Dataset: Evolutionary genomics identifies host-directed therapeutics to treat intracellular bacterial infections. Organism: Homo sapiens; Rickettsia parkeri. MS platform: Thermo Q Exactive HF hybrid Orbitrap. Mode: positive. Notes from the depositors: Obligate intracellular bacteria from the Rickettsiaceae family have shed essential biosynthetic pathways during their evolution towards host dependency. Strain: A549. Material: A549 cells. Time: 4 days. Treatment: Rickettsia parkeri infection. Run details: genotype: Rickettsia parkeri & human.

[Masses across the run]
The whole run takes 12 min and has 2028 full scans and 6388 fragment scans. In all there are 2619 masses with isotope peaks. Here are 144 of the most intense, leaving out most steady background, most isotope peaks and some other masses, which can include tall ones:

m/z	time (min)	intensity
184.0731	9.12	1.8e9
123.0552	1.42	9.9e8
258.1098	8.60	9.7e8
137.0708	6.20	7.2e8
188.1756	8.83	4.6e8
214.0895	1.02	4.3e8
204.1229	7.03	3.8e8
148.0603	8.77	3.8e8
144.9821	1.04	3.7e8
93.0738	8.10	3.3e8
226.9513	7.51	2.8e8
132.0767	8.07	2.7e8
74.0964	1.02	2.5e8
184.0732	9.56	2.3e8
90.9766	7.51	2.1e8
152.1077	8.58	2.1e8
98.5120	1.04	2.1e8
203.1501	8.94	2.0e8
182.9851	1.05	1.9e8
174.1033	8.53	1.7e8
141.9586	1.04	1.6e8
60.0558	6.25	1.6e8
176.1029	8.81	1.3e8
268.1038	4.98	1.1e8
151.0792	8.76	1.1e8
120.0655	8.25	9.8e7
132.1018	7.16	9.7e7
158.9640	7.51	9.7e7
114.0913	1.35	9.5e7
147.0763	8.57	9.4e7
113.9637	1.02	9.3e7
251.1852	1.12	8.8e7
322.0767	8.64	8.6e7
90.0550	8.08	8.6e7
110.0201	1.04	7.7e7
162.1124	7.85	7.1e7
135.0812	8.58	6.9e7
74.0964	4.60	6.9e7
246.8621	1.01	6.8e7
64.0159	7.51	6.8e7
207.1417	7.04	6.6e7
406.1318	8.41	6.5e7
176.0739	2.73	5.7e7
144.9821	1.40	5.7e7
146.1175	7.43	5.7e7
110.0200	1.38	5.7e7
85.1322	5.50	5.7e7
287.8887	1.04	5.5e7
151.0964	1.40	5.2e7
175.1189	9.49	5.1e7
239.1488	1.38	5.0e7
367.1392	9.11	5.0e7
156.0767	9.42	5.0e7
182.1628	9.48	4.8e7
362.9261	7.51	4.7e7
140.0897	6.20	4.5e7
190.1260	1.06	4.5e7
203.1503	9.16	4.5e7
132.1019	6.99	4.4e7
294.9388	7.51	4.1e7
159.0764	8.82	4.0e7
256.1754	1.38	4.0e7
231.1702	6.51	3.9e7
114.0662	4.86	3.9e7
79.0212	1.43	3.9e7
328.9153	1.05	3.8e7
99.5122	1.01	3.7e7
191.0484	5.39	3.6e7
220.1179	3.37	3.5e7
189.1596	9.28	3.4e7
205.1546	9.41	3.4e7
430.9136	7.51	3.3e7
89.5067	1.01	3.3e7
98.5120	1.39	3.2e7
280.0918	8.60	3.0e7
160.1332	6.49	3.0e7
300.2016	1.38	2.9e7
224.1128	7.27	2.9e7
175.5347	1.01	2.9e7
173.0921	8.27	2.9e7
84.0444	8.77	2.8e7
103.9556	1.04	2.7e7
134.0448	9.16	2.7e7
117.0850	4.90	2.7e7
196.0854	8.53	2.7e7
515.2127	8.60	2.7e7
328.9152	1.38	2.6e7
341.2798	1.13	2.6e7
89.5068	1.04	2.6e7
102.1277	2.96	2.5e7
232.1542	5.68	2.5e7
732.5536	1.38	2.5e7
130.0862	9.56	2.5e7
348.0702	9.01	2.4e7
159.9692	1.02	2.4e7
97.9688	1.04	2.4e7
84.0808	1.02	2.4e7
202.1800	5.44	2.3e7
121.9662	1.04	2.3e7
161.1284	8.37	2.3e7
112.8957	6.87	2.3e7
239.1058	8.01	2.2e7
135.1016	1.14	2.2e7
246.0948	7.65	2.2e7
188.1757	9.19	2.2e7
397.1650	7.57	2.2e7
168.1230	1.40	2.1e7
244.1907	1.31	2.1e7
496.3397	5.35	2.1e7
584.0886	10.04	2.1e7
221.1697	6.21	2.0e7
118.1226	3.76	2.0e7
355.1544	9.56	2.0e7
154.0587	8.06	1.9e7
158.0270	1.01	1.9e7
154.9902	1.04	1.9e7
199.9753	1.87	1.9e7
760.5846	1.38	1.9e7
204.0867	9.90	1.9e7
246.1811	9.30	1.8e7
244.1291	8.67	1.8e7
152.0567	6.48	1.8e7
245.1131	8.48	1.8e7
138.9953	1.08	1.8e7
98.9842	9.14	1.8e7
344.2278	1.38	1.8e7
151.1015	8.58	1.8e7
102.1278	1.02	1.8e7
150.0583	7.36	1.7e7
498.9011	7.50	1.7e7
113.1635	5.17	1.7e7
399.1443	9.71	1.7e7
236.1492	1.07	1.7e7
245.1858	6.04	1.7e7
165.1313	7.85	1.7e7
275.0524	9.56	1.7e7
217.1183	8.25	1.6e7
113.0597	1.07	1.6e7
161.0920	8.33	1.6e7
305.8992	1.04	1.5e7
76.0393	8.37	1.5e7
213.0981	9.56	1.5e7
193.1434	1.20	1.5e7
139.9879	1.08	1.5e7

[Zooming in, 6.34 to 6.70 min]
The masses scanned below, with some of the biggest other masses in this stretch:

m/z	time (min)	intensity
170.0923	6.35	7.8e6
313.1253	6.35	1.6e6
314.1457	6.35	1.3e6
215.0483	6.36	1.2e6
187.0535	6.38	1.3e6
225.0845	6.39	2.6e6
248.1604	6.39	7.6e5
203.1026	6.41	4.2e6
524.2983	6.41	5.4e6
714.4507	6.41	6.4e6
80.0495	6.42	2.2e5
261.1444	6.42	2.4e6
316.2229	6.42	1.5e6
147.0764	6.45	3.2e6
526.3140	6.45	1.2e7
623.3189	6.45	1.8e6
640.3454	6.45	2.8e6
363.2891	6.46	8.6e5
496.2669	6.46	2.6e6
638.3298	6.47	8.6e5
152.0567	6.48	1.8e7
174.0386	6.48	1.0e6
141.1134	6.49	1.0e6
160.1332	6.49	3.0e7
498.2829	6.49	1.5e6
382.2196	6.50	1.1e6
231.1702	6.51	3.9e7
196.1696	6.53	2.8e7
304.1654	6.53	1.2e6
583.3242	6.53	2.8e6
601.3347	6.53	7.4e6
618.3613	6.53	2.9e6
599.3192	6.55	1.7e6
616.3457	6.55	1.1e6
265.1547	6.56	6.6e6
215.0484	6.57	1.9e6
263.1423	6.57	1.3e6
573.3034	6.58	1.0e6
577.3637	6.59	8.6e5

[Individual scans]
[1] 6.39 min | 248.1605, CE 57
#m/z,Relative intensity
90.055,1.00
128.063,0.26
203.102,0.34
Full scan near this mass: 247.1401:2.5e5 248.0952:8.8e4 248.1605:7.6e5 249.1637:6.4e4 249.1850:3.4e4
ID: Best ion formula, uncertain: C10H22N3O4+. Likely class: Carboxylic acids and derivatives.
Annotated peaks:
- m/z 90.055 C3H8NO2+

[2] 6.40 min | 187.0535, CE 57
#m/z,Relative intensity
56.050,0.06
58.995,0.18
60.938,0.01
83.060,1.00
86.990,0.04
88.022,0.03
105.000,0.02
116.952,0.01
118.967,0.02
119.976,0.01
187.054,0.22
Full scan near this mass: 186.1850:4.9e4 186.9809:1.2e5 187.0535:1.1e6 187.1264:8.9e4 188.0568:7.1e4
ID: Ion formula C7H11N2O2S+; adduct and structure open.
Annotated peaks:
- m/z 56.050 C3H6N+
- m/z 58.995 C2H3S+
- m/z 83.060 C4H7N2+
- m/z 86.990 C3H3OS+
- m/z 187.054 C7H11N2O2S+ precursor
Structure candidates for C7H10N2O2S [M+H]+, most likely first:
- CC=C(N)C1=NC(C(=O)O)CS1: 41%
- O=C(O)C(CS)Nc1ccc[nH]1 (in silico): 5%
- other: 54%

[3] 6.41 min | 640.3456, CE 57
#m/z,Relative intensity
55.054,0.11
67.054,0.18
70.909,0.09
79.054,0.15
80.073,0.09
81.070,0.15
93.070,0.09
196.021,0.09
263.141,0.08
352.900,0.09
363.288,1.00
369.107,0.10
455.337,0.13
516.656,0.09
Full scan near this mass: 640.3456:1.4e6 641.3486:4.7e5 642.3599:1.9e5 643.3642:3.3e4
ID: A weak lead: LPI 20:3, C29H51O12P, [M+NH4]+.
Annotated peaks:
- m/z 55.054 C4H7+
- m/z 67.054 C5H7+
- m/z 79.054 C6H7+
- m/z 81.070 C6H9+
- m/z 93.070 C7H9+
- m/z 263.141 C12H24O4P+
- m/z 363.288 C23H39O3+
- m/z 455.337 C26H47O6+

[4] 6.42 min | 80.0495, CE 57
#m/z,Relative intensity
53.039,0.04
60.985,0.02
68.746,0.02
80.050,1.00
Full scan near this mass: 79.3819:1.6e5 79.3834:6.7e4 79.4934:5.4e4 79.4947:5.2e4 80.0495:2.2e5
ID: Ion formula C5H6N+; adduct and structure open. Possibly formed in the source.

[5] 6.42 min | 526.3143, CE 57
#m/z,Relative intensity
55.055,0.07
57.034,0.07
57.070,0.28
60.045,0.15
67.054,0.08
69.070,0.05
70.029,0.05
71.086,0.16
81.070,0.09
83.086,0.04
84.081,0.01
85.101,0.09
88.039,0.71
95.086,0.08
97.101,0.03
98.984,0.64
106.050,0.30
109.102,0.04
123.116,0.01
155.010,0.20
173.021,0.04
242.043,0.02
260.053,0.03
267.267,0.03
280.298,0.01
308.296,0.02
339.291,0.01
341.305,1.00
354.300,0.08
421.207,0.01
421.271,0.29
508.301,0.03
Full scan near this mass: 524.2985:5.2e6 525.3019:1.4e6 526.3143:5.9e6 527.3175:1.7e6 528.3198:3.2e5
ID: A weak lead: LPS 18:0, C24H48NO9P, [M+H]+.
Annotated peaks:
- m/z 55.055 C4H7+
- m/z 57.034 C3H5O+
- m/z 57.070 C4H9+
- m/z 60.045 C2H6NO+
- m/z 67.054 C5H7+
- m/z 69.070 C5H9+
- m/z 70.029 C3H4NO+
- m/z 71.086 C5H11+
- m/z 81.070 C6H9+
- m/z 85.101 C6H13+
- m/z 88.039 C3H6NO2+
- m/z 95.086 C7H11+
- m/z 98.984 H4O4P+
- m/z 106.050 C3H8NO3+
- m/z 109.102 C8H13+
- m/z 155.010 C3H8O5P+
- m/z 173.021 C3H10O6P+
- m/z 341.305 C21H41O3+
- m/z 354.300 C21H40NO3+
- m/z 421.271 C21H42O6P+

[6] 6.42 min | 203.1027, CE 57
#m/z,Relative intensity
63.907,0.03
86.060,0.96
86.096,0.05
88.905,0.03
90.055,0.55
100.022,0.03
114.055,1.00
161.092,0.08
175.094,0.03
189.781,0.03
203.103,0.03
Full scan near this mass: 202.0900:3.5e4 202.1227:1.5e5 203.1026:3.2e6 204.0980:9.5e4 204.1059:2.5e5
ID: Ion formula C8H15N2O4+; adduct and structure open. Likely class: Carboxylic acids and derivatives.
Annotated peaks:
- m/z 86.060 C4H8NO+
- m/z 86.096 C5H12N+
- m/z 90.055 C3H8NO2+
- m/z 114.055 C5H8NO2+
- m/z 161.092 C6H13N2O3+
- m/z 203.103 C8H15N2O4+ precursor

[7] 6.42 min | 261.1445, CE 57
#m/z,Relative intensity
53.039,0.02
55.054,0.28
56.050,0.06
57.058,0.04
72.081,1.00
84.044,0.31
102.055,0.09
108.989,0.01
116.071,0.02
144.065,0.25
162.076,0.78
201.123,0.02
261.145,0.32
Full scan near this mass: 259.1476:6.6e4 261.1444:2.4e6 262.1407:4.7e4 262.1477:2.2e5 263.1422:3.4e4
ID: C11H21N2O5+; most likely C11H20N2O5 as [M+H]+. No structure assigned.
Annotated peaks:
- m/z 55.054 C4H7+
- m/z 56.050 C3H6N+
- m/z 72.081 C4H10N+
- m/z 84.044 C4H6NO+
- m/z 102.055 C4H8NO2+
- m/z 144.065 C6H10NO3+
- m/z 162.076 C6H12NO4+
- m/z 261.145 C11H21N2O5+ precursor

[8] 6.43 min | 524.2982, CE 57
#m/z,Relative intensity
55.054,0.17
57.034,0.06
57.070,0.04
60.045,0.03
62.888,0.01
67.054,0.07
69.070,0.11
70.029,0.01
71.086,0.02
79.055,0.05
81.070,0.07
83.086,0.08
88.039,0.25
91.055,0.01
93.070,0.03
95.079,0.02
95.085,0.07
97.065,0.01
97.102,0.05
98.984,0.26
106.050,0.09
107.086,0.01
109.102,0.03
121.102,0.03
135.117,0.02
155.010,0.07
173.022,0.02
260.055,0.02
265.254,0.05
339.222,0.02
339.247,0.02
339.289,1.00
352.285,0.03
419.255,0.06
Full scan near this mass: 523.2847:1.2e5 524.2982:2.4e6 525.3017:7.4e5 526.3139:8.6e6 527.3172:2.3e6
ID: C24H46NO9P, [M+H]+: LPS 18:1 or an isomer (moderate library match). Double-bond position and branching are not determined. Class: lysophosphatidylserine.
Annotated peaks:
- m/z 81.070 C6H9+
- m/z 88.039 C3H6NO2+
- m/z 91.055 C7H7+
- m/z 93.070 C7H9+
- m/z 97.065 C6H9O+
- m/z 98.984 H4O4P+
- m/z 106.050 C3H8NO3+
- m/z 109.102 C8H13+
- m/z 121.102 C9H13+
- m/z 155.010 C3H8O5P+
- m/z 173.022 C3H10O6P+
- m/z 339.289 C21H39O3+
- m/z 352.285 C21H38NO3+

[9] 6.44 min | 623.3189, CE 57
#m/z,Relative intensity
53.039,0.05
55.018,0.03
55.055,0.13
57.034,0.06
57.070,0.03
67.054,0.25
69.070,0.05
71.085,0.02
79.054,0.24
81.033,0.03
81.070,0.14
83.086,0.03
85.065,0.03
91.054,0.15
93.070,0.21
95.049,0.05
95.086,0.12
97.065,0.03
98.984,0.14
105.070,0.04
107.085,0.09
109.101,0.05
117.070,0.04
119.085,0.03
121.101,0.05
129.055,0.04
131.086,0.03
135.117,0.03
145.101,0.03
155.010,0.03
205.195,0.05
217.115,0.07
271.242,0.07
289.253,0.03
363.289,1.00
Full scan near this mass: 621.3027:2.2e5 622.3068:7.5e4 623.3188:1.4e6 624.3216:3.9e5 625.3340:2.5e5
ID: Appears at about the same time as scan 3, and the two masses fit one molecule, C29H51O12P, as [M+NH4]+ there and [M+H]+ here. A weak lead: LPI 20:3, C29H51O12P, [M+H]+.
Annotated peaks:
- m/z 53.039 C4H5+
- m/z 55.055 C4H7+
- m/z 57.034 C3H5O+
- m/z 67.054 C5H7+
- m/z 69.070 C5H9+
- m/z 79.054 C6H7+
- m/z 81.070 C6H9+
- m/z 91.054 C7H7+
- m/z 93.070 C7H9+
- m/z 95.049 C6H7O+
- m/z 95.086 C7H11+
- m/z 98.984 H4O4P+
- m/z 107.085 C8H11+
- m/z 109.101 C8H13+
- m/z 121.101 C9H13+
- m/z 205.195 C15H25+
- m/z 271.242 C20H31+
- m/z 363.289 C23H39O3+

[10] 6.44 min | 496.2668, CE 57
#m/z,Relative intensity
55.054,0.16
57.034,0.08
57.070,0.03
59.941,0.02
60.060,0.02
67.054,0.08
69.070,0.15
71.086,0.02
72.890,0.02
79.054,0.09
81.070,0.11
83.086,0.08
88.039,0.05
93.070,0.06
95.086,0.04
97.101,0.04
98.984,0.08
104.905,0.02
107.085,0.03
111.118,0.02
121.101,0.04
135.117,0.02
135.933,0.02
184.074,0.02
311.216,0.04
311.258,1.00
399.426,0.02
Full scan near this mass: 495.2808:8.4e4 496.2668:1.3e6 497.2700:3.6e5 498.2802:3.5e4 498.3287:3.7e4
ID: Ion formula C22H43NO9P+; adduct and structure open. Likely class: Glycerophospholipids.
Annotated peaks:
- m/z 55.054 C4H7+
- m/z 57.034 C3H5O+
- m/z 67.054 C5H7+
- m/z 69.070 C5H9+
- m/z 79.054 C6H7+
- m/z 81.070 C6H9+
- m/z 83.086 C6H11+
- m/z 88.039 C3H6NO2+
- m/z 93.070 C7H9+
- m/z 98.984 H4O4P+
- m/z 121.101 C9H13+
- m/z 311.258 C19H35O3+

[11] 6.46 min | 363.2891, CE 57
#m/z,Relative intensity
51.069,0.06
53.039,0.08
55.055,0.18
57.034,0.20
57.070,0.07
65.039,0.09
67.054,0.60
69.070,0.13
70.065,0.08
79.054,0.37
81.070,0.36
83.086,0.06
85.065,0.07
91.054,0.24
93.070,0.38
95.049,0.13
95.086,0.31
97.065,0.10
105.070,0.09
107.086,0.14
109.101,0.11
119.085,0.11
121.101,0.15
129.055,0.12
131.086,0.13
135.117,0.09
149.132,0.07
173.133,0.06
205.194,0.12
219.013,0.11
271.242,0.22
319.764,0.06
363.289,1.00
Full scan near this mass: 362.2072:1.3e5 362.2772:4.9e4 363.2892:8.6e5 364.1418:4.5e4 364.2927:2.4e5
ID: Comes out with scan 3, which has this ion among its fragments, so it may be a piece formed before the scan. Going by this scan only: The ion is best explained as C23H39O3+.
Annotated peaks:
- m/z 53.039 C4H5+
- m/z 55.055 C4H7+
- m/z 57.034 C3H5O+
- m/z 57.070 C4H9+
- m/z 65.039 C5H5+
- m/z 67.054 C5H7+
- m/z 69.070 C5H9+
- m/z 79.054 C6H7+
- m/z 81.070 C6H9+
- m/z 83.086 C6H11+
- m/z 85.065 C5H9O+
- m/z 91.054 C7H7+
- m/z 93.070 C7H9+
- m/z 95.049 C6H7O+
- m/z 95.086 C7H11+
- m/z 97.065 C6H9O+
- m/z 105.070 C8H9+
- m/z 107.086 C8H11+
- m/z 109.101 C8H13+
- m/z 119.085 C9H11+
- m/z 121.101 C9H13+
- m/z 129.055 C6H9O3+
- m/z 131.086 C10H11+
- m/z 135.117 C10H15+
- m/z 149.132 C11H17+
- m/z 173.133 C13H17+
- m/z 205.194 C15H25+
- m/z 271.242 C20H31+
- m/z 363.289 C23H39O3+ precursor

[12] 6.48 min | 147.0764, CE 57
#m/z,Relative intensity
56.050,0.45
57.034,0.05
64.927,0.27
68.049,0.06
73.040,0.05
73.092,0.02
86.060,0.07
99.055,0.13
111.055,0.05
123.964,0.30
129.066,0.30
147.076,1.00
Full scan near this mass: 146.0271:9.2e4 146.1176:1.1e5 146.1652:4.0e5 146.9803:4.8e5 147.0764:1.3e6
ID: C5H11N2O3+; most likely C5H10N2O3 as [M+H]+. No structure assigned.
Annotated peaks:
- m/z 56.050 C3H6N+
- m/z 57.034 C3H5O+
- m/z 68.049 C4H6N+
- m/z 73.040 C2H5N2O+
- m/z 86.060 C4H8NO+
- m/z 99.055 C4H7N2O+
- m/z 111.055 C5H7N2O+
- m/z 129.066 C5H9N2O2+
- m/z 147.076 C5H11N2O3+ precursor

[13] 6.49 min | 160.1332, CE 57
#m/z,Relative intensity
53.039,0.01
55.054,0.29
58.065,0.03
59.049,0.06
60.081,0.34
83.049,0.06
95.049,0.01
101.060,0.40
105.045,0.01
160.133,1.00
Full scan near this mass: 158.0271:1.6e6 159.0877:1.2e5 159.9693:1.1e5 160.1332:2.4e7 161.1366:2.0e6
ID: Ion formula C8H18NO2+; adduct and structure open.
Annotated peaks:
- m/z 55.054 C4H7+
- m/z 58.065 C3H8N+
- m/z 59.049 C3H7O+
- m/z 60.081 C3H10N+
- m/z 83.049 C5H7O+
- m/z 101.060 C5H9O2+
- m/z 160.133 C8H18NO2+ precursor

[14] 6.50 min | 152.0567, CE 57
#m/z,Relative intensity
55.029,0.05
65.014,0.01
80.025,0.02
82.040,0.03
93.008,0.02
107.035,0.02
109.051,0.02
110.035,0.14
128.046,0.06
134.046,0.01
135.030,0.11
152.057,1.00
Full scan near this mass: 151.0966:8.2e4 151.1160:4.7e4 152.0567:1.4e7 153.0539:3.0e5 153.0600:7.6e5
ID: C5H5N5O, seen as [M+H]+. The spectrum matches guanine, c12[nH]cnc1nc(N)[nH]c2=O (MSI level 2). Isomers are not excluded. Compound class: Organoheterocyclic compounds / Imidazopyrimidines.
Annotated peaks:
- m/z 55.029 C2H3N2+
- m/z 65.014 C3HN2+
- m/z 80.025 C3H2N3+
- m/z 82.040 C3H4N3+
- m/z 93.008 C4HN2O+
- m/z 107.035 C4H3N4+
- m/z 110.035 C4H4N3O+
- m/z 135.030 C5H3N4O+
- m/z 152.057 C5H6N5O+ precursor

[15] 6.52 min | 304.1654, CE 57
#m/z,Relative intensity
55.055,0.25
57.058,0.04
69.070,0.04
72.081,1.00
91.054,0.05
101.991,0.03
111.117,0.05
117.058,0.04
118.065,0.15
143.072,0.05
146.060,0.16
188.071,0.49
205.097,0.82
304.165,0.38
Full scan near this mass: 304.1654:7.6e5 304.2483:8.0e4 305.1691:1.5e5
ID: [M+H]+ of C16H21N3O3; probably Val-trp, CC(C)C(N)C(=O)NC(Cc1c[nH]c2ccccc12)C(=O)O or a near isomer. Likely class: Carboxylic acids and derivatives.
Annotated peaks:
- m/z 55.055 C4H7+
- m/z 72.081 C4H10N+
- m/z 91.054 C7H7+
- m/z 111.117 C8H15+
- m/z 118.065 C8H8N+
- m/z 146.060 C9H8NO+
- m/z 188.071 C11H10NO2+
- m/z 205.097 C11H13N2O2+
- m/z 304.165 C16H22N3O3+ precursor

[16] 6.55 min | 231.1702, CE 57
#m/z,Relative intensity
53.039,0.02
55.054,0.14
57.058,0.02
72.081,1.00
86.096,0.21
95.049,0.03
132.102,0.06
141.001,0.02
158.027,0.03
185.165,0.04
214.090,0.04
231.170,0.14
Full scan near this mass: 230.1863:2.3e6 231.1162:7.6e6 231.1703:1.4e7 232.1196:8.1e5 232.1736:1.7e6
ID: Ion formula C11H23N2O3+; adduct and structure open. Likely class: Carboxylic acids and derivatives.
Annotated peaks:
- m/z 55.054 C4H7+
- m/z 72.081 C4H10N+
- m/z 86.096 C5H12N+
- m/z 132.102 C6H14NO2+
- m/z 231.170 C11H23N2O3+ precursor

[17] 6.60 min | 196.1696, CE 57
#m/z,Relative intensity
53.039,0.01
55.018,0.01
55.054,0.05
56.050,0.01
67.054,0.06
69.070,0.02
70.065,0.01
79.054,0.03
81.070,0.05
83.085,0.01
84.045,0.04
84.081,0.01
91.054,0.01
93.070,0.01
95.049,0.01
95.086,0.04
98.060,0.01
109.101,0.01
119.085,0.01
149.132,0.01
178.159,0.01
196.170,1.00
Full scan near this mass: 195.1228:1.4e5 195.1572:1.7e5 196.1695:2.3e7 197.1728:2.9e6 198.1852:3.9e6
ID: Ion formula C12H22NO+; adduct and structure open.
Annotated peaks:
- m/z 53.039 C4H5+
- m/z 55.018 C3H3O+
- m/z 55.054 C4H7+
- m/z 56.050 C3H6N+
- m/z 67.054 C5H7+
- m/z 69.070 C5H9+
- m/z 70.065 C4H8N+
- m/z 79.054 C6H7+
- m/z 81.070 C6H9+
- m/z 83.085 C6H11+
- m/z 84.045 C4H6NO+
- m/z 84.081 C5H10N+
- m/z 91.054 C7H7+
- m/z 93.070 C7H9+
- m/z 95.049 C6H7O+
- m/z 95.086 C7H11+
- m/z 98.060 C5H8NO+
- m/z 109.101 C8H13+
- m/z 119.085 C9H11+
- m/z 149.132 C11H17+
- m/z 178.159 C12H20N+
- m/z 196.170 C12H22NO+ precursor

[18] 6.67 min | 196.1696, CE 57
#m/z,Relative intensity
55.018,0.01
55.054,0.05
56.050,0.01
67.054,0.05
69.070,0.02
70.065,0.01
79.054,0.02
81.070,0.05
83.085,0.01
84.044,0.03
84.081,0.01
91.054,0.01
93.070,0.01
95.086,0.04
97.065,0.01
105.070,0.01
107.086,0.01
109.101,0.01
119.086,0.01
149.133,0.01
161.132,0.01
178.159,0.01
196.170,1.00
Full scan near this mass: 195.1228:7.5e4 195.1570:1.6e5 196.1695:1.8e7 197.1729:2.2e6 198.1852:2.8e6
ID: C12H22NO+; most likely C12H21NO as [M+H]+. No structure assigned.
Annotated peaks:
- m/z 55.018 C3H3O+
- m/z 55.054 C4H7+
- m/z 56.050 C3H6N+
- m/z 67.054 C5H7+
- m/z 69.070 C5H9+
- m/z 70.065 C4H8N+
- m/z 79.054 C6H7+
- m/z 81.070 C6H9+
- m/z 83.085 C6H11+
- m/z 84.044 C4H6NO+
- m/z 84.081 C5H10N+
- m/z 91.054 C7H7+
- m/z 93.070 C7H9+
- m/z 95.086 C7H11+
- m/z 97.065 C6H9O+
- m/z 105.070 C8H9+
- m/z 107.086 C8H11+
- m/z 109.101 C8H13+
- m/z 119.086 C9H11+
- m/z 149.133 C11H17+
- m/z 161.132 C12H17+
- m/z 178.159 C12H20N+
- m/z 196.170 C12H22NO+ precursor
Structure candidates for C12H21NO [M+H]+, most likely first:
- 5-[(E)-oct-1-enyl]pyrrolidin-2-one, CCCCCCC=CC1CCC(=O)N1: 16%
- other: 84%

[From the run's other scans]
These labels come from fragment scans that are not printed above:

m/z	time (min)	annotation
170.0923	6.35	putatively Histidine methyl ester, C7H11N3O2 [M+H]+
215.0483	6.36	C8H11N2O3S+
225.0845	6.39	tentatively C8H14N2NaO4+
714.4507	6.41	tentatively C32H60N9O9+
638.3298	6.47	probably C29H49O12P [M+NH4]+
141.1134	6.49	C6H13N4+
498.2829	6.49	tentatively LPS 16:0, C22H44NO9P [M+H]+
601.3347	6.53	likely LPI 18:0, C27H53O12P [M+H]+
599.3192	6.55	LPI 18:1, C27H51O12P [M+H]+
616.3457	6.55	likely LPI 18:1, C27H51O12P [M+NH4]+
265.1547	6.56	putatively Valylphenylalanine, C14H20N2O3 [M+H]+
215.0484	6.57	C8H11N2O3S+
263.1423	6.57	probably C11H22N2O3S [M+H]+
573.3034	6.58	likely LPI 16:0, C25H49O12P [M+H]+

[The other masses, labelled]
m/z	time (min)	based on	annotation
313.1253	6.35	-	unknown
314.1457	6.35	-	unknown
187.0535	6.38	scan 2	C7H11N2O2S+
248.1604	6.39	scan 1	tentatively C10H22N3O4+
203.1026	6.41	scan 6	C8H15N2O4+
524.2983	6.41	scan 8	tentatively LPS 18:1 or an isomer, C24H46NO9P [M+H]+
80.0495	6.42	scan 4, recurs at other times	probably C5H6N+ (perhaps background, or a peak's tail)
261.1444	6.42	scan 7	probably C11H20N2O5 [M+H]+
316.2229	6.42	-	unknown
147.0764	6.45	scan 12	probably C5H10N2O3 [M+H]+
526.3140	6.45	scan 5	tentatively LPS 18:0, C24H48NO9P [M+H]+
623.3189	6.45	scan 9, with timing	probably [M+H]+ of the molecule that gives 640.3454 (tentatively LPI 20:3)
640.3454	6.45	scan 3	tentatively LPI 20:3, C29H51O12P [M+NH4]+
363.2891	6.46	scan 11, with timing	C23H39O3+, probably an in-source fragment of the molecule that gives 640.3454 (tentatively LPI 20:3)
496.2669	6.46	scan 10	C22H43NO9P+
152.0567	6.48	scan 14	putatively guanine, C5H5N5O [M+H]+
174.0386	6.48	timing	probably [M+Na]+ of the molecule that gives 152.0567 (putatively guanine)
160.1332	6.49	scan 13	C8H18NO2+
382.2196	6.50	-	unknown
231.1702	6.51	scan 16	C11H23N2O3+
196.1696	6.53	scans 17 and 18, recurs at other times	probably C12H21NO [M+H]+ (perhaps background, or a peak's tail)
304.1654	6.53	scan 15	likely Val-trp or an isomer, C16H21N3O3 [M+H]+
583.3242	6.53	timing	probably [M+H-H2O]+ of the molecule that gives 601.3347 (likely LPI 18:0)
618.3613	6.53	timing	probably [M+NH4]+ of the molecule that gives 601.3347 (likely LPI 18:0)
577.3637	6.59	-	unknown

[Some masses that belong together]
- At 6.45 min, 3 masses probably come from one molecule, tentatively LPI 20:3 (C29H51O12P): 640.3454 [M+NH4]+, 623.3189 [M+H]+ and 363.2891 fragment.
- At 6.48 min, 2 masses probably come from one molecule, putatively guanine (C5H5N5O): 152.0567 [M+H]+ and 174.0386 [M+Na]+.
- At 6.53 min, 3 masses probably come from one molecule, likely LPI 18:0 (C27H53O12P): 601.3347 [M+H]+, 618.3613 [M+NH4]+ and 583.3242 [M+H-H2O]+.